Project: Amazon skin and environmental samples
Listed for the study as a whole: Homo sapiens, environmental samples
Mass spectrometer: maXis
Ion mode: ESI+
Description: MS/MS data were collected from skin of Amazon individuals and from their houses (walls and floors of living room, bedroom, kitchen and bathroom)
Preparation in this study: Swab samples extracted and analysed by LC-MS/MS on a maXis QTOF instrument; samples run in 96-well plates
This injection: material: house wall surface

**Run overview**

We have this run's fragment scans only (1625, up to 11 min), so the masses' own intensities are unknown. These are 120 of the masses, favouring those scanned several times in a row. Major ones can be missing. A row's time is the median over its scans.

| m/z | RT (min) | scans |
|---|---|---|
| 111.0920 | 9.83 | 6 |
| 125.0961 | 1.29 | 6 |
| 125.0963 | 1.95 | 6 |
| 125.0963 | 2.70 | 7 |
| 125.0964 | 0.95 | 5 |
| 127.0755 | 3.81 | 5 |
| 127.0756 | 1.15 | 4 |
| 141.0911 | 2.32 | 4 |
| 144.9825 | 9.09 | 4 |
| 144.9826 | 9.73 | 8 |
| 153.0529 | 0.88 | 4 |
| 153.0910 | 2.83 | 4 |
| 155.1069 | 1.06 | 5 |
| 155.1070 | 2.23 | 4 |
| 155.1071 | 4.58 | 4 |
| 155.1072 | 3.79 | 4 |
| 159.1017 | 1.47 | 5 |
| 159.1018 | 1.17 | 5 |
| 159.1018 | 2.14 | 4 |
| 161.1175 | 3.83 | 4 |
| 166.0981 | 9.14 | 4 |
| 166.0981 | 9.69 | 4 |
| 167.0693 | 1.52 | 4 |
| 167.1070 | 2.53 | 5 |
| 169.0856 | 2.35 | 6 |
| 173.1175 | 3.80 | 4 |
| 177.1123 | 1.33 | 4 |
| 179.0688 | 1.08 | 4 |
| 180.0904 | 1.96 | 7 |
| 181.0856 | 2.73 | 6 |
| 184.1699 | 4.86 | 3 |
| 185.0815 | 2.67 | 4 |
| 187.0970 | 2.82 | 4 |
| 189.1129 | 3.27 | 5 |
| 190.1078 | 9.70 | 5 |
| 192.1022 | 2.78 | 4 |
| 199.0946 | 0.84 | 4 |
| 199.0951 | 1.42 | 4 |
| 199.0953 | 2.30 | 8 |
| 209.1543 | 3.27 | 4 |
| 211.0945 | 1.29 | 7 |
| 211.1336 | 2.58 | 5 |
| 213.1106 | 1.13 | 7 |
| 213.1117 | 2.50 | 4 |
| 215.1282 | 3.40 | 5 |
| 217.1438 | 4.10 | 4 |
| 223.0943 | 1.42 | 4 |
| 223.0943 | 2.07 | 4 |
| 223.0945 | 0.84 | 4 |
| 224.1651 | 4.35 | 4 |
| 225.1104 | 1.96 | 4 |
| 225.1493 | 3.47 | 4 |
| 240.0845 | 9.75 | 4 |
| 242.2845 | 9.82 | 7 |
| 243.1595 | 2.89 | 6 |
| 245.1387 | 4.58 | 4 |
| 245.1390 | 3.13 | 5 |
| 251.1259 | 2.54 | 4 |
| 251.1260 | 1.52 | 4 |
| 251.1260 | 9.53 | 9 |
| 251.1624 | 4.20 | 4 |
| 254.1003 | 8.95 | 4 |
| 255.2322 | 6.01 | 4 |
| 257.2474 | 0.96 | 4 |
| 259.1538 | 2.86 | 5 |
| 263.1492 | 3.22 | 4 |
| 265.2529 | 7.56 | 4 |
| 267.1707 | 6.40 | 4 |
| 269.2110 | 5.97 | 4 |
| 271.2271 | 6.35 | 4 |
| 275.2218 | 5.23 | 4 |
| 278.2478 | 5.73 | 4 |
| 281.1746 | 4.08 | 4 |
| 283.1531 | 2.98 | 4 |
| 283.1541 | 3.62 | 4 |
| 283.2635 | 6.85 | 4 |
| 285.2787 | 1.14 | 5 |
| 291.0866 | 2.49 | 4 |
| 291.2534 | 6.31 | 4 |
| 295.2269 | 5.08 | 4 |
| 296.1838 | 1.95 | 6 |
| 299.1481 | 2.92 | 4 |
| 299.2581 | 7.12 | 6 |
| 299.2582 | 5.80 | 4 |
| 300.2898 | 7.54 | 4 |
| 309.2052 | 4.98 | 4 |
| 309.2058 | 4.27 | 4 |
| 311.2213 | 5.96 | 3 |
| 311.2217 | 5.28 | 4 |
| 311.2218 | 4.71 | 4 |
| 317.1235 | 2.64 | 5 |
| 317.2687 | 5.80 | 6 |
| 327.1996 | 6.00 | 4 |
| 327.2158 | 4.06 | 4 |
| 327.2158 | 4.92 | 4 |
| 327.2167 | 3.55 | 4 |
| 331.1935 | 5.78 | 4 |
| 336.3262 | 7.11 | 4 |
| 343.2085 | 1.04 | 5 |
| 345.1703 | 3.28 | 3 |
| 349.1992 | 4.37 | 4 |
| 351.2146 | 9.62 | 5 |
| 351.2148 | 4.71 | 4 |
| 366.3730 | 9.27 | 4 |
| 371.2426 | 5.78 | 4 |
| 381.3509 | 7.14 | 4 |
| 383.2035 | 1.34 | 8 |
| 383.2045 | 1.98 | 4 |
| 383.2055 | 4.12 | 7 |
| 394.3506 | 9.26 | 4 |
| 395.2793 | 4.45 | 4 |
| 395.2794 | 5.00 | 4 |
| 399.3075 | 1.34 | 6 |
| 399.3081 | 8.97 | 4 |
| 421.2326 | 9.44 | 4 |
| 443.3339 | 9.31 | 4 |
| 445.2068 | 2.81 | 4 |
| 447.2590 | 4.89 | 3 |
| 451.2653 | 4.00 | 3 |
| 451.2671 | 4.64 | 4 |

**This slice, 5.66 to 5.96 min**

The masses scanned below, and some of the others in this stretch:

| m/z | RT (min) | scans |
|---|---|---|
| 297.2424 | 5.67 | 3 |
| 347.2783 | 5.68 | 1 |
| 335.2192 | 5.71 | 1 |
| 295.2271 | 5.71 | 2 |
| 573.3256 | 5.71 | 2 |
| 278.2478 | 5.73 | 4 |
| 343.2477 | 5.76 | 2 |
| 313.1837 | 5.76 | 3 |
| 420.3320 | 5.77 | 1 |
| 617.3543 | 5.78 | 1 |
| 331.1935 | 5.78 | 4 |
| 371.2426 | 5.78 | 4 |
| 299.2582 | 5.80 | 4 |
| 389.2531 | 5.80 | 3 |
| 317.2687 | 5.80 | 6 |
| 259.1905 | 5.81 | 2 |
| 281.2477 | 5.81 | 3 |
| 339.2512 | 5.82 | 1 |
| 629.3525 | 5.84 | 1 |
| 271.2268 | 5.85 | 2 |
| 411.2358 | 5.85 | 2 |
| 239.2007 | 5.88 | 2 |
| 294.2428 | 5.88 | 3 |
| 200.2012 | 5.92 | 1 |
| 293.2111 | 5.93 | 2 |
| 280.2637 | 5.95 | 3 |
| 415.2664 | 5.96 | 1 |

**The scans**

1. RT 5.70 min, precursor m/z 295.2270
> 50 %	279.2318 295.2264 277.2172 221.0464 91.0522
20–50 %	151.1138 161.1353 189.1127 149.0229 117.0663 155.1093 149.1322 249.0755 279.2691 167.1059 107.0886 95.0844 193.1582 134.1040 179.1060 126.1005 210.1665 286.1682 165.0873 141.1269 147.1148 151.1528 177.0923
Ion formula C18H31O3+; adduct and structure open. Much of the strong signal is not assigned to this ion.

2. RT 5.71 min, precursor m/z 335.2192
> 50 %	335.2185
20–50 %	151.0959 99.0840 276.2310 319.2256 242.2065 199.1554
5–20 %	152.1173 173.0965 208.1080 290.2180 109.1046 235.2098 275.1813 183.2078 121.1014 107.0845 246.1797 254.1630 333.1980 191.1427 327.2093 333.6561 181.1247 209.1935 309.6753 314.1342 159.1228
Ion formula probably C18H32NaO4+. A better scan would help confirm this.

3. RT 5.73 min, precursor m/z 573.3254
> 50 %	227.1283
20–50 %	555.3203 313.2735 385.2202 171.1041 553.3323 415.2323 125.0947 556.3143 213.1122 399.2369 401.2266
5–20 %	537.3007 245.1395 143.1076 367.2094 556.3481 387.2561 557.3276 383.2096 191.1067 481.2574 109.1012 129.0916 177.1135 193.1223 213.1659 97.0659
By mass alone: 143.1076 C8H15O2+, 129.0916 C7H13O2+, 109.1012 C8H13+. No formula scored well. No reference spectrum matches.

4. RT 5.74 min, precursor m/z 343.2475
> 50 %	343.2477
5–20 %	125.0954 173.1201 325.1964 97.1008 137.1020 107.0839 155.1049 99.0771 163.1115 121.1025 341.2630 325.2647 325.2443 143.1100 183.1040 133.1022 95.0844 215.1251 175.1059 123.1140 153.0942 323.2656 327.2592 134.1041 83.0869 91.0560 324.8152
Ion formula probably C19H35O5+. A better scan would help confirm this.

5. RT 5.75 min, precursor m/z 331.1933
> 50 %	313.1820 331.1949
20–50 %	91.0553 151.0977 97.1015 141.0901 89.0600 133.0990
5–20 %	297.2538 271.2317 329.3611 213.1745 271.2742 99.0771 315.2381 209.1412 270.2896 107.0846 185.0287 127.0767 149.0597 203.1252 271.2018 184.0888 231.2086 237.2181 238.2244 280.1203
Neutral losses: H2O to 313.1820. By mass alone: 97.1015 C7H13+, 91.0553 C7H7+, 89.0600 C4H9O2+. Commonly read as 91.0553 (benzyl or tropylium), 89.0600 (polyethylene glycol unit), though other structures fit. No formula scored well. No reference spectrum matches.

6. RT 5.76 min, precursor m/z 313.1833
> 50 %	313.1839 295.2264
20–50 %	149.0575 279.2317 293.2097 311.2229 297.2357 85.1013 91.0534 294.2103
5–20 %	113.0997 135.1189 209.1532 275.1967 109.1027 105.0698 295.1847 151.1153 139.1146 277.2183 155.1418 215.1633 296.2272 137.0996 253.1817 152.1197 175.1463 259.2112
By mass alone: 105.0698 C8H9+, 85.1013 C6H13+. No formula scored well. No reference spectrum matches.

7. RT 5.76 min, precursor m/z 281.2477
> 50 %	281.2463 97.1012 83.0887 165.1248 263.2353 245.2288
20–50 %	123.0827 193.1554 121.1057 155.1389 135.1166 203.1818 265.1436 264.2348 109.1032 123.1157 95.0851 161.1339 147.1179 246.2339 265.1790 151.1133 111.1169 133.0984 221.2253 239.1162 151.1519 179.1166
Ion formula C18H33O2+; adduct and structure open. Much of the strong signal is not assigned to this ion.

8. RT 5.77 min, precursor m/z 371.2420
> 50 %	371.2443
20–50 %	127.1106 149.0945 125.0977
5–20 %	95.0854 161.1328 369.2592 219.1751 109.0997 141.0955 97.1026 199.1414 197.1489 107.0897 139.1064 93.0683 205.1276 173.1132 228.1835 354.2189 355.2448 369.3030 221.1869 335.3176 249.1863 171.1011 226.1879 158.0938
Ion formula probably C20H35O6+. A better scan would help confirm this.

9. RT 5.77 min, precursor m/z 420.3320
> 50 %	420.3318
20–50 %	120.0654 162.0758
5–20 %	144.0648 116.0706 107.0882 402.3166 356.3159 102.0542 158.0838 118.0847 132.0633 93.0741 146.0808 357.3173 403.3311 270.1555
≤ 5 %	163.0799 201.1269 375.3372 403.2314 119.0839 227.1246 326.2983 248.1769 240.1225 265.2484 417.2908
Ion formula probably C22H46NO6+.

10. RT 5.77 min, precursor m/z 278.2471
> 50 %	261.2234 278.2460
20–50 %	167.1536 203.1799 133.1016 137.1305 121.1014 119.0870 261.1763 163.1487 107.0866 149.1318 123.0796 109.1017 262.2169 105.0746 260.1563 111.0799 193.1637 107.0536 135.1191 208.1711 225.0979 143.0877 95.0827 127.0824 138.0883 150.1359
Ion formula probably C18H32NO+.

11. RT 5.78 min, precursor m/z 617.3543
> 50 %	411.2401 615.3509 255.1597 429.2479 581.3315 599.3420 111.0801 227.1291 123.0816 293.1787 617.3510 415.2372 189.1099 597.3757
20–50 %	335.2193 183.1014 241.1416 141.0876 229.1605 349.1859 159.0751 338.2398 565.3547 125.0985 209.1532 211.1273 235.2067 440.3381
Ion formula C31H53O12+; adduct and structure open. A better scan would help confirm this.

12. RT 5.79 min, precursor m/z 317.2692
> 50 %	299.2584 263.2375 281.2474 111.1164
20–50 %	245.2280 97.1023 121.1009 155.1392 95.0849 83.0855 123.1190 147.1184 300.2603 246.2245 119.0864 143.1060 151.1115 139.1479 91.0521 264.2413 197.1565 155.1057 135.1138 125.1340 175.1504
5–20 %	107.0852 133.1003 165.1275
C18H37O4+; most likely C18H36O4 as [M+H]+. No structure assigned. Class: Fatty Acyls.
Peaks:
83.0855: C6H11+
95.0849: C7H11+
107.0852: C8H11+
111.1164: C8H15+
119.0864: C9H11+
121.1009: C9H13+
133.1003: C10H13+
139.1479: C10H19+
143.1060: C8H15O2+
151.1115: C10H15O+
155.1057: C9H15O2+
165.1275: C11H17O+
245.2280: C18H29+
263.2375: C18H31O+ (loss of 3 H2O)
281.2474: C18H33O2+ (loss of 2 H2O)
299.2584: C18H35O3+ (loss of H2O)
Structure candidates for C18H36O4 [M+H]+, most likely first:
9,10-Dihydroxystearic acid, CCCCCCCCC(O)C(O)CCCCCCCC(=O)O: 0.29
9,18-dihydroxyoctadecanoic acid, O=C(O)CCCCCCCC(O)CCCCCCCCCO: 0.04
3,18-dihydroxyoctadecanoate, O=C(O)CC(O)CCCCCCCCCCCCCCCO: 0.04
not listed: 0.63

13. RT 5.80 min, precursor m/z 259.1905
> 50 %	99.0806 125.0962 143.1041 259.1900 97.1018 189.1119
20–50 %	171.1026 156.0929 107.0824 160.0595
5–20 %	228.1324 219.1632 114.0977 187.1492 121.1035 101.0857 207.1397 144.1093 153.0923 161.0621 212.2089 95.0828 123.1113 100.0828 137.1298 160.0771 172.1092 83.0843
C14H27O4+; most likely C14H26O4 as [M+H]+. No structure assigned.

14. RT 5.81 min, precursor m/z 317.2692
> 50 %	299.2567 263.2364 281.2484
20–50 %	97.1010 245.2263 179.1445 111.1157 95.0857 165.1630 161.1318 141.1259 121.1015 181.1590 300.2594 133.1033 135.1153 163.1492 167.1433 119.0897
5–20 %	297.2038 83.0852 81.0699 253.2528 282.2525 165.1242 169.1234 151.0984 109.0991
C18H37O4+; most likely C18H36O4 as [M+H]+. No structure assigned. Class: Fatty Acyls.
Peaks:
81.0699: C6H9+
83.0852: C6H11+
95.0857: C7H11+
97.1010: C7H13+
121.1015: C9H13+
161.1318: C12H17+
163.1492: C12H19+
165.1630: C12H21+
167.1433: C11H19O+
169.1234: C10H17O2+
245.2263: C18H29+
253.2528: C17H33O+ (loss of CH2O2 + H2O)
263.2364: C18H31O+ (loss of 3 H2O)
281.2484: C18H33O2+ (loss of 2 H2O)
299.2567: C18H35O3+ (loss of H2O)
Structure candidates for C18H36O4 [M+H]+, most likely first:
9,10-Dihydroxystearic acid, CCCCCCCCC(O)C(O)CCCCCCCC(=O)O: 0.16
10,18-dihydroxyoctadecanoic acid, O=C(O)CCCCCCCCC(O)CCCCCCCCO: 0.05
10,11-dihydroxy stearic acid, CCCCCCCC(O)C(O)CCCCCCCCC(=O)O: 0.04
9,12-dihydroxy stearic acid, CCCCCCC(O)CCC(O)CCCCCCCC(=O)O: 0.04
12,13-dihydroxy stearic acid, CCCCCC(O)C(O)CCCCCCCCCCC(=O)O: 0.03
not listed: 0.68

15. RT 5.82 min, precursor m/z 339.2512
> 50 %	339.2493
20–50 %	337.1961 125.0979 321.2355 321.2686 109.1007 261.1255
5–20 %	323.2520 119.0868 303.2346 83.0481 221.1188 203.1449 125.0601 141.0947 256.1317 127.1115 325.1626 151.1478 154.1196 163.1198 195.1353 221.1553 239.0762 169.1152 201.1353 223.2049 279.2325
Comes out with scan 12, and the two masses fit one molecule, C18H36O4, as [M+H]+ there and [M+Na]+ here. The ion is then C18H36NaO4+.

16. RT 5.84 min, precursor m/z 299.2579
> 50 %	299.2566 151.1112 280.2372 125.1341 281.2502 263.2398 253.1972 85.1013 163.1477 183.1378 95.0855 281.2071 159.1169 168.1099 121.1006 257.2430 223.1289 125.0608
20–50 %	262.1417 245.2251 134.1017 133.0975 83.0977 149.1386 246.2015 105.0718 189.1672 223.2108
Comes out with scan 12, and together they fit one molecule, C18H36O4, as [M+H]+ there and [M+H-H2O]+ here. So this ion is probably C18H35O3+.

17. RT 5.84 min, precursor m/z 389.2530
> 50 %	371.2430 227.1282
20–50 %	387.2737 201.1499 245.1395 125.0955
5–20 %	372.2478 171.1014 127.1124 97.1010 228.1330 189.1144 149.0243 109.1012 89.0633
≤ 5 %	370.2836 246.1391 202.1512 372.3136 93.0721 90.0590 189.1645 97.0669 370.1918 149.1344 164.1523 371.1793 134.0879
Ion formula probably C20H37O7+.
Peaks:
97.1010: C7H13+
109.1012: C8H13+
125.0955: C8H13O+
127.1124: C8H15O+
149.0243: C8H5O3+
171.1014: C9H15O3+
227.1282: C12H19O4+
245.1395: C12H21O5+
371.2430: C20H35O6+ (loss of H2O)

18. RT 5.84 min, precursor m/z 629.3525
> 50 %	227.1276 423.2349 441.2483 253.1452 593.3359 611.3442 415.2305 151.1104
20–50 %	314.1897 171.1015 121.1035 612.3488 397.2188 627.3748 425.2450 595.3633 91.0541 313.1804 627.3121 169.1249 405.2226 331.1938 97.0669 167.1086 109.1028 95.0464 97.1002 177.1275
Neutral losses: H2S to 595.3633. By mass alone: 97.1002 C7H13+, 91.0541 C7H7+. Commonly read as 91.0541 (benzyl or tropylium), though other structures fit. No formula scored well. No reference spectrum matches.

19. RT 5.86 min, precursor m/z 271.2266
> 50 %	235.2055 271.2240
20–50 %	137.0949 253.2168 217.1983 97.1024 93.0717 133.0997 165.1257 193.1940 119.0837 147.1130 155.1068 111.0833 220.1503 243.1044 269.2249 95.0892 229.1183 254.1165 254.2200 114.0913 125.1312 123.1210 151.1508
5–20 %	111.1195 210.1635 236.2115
Neutral losses: H2O to 253.2168, 2 H2O to 235.2055. No formula scored well. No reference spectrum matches.

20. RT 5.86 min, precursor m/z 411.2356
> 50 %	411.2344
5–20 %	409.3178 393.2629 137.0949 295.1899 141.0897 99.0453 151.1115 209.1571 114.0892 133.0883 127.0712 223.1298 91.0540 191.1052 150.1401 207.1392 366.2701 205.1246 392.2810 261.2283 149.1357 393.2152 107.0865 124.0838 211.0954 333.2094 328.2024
Ion formula C20H36NaO7+; adduct and structure open. Another ion of the same compound would help confirm this.

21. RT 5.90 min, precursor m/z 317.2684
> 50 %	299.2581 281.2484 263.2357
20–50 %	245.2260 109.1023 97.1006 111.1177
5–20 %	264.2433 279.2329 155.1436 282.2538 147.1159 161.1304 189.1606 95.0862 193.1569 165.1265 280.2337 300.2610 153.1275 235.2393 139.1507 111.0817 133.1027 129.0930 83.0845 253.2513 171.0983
C18H37O4+; most likely C18H36O4 as [M+H]+. No structure assigned.
Peaks:
83.0845: C6H11+
95.0862: C7H11+
97.1006: C7H13+
111.1177: C8H15+
147.1159: C11H15+
153.1275: C10H17O+
155.1436: C10H19O+
165.1265: C11H17O+
245.2260: C18H29+
253.2513: C17H33O+ (loss of CH2O2 + H2O)
263.2357: C18H31O+ (loss of 3 H2O)
281.2484: C18H33O2+ (loss of 2 H2O)
299.2581: C18H35O3+ (loss of H2O)

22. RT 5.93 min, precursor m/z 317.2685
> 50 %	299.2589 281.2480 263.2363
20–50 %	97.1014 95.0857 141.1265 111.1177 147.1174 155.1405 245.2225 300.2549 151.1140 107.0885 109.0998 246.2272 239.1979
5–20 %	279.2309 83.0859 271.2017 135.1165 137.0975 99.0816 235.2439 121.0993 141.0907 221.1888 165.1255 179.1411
Ion formula C18H37O4+; adduct and structure open. Class: Fatty Acyls.
Peaks:
83.0859: C6H11+
95.0857: C7H11+
97.1014: C7H13+
111.1177: C8H15+
135.1165: C10H15+
141.0907: C8H13O2+
141.1265: C9H17O+
147.1174: C11H15+
221.1888: C15H25O+
263.2363: C18H31O+ (loss of 3 H2O)
281.2480: C18H33O2+ (loss of 2 H2O)
299.2589: C18H35O3+ (loss of H2O)

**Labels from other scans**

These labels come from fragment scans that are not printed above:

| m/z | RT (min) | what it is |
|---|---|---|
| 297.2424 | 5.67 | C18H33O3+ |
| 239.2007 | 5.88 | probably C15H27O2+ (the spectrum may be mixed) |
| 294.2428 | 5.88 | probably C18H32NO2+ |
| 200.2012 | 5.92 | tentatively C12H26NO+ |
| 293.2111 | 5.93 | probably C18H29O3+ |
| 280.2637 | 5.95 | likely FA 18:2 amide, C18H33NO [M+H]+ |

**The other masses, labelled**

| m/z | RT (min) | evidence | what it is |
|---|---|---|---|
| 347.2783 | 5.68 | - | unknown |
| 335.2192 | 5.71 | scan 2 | tentatively C18H32NaO4+ |
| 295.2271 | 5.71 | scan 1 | probably C18H31O3+ (the spectrum may be mixed) |
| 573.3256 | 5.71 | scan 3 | unknown |
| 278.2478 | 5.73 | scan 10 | tentatively C18H32NO+ |
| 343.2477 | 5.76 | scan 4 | tentatively C19H35O5+ |
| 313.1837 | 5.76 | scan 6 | unknown |
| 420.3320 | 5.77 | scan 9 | tentatively C22H46NO6+ |
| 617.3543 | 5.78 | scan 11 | probably C31H53O12+ |
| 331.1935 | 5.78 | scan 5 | unknown |
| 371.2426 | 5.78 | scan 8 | tentatively C20H35O6+ |
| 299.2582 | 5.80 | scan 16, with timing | probably [M+H-H2O]+ of the molecule that gives 317.2687 (C18H36O4) |
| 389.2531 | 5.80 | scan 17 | tentatively C20H37O7+ |
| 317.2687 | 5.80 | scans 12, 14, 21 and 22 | probably C18H36O4 [M+H]+ |
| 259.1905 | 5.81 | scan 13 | probably C14H26O4 [M+H]+ |
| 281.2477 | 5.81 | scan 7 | probably C18H33O2+ (the spectrum may be mixed) |
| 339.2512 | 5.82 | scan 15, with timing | probably [M+Na]+ of the molecule that gives 317.2687 (C18H36O4) |
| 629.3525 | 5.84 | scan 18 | unknown |
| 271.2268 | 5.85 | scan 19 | unknown |
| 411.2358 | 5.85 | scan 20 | probably C20H36NaO7+ |
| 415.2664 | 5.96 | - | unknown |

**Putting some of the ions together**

- At 5.80 min, 3 masses probably come from one molecule, C18H36O4: 317.2687 [M+H]+, 339.2512 [M+Na]+ and 299.2582 [M+H-H2O]+.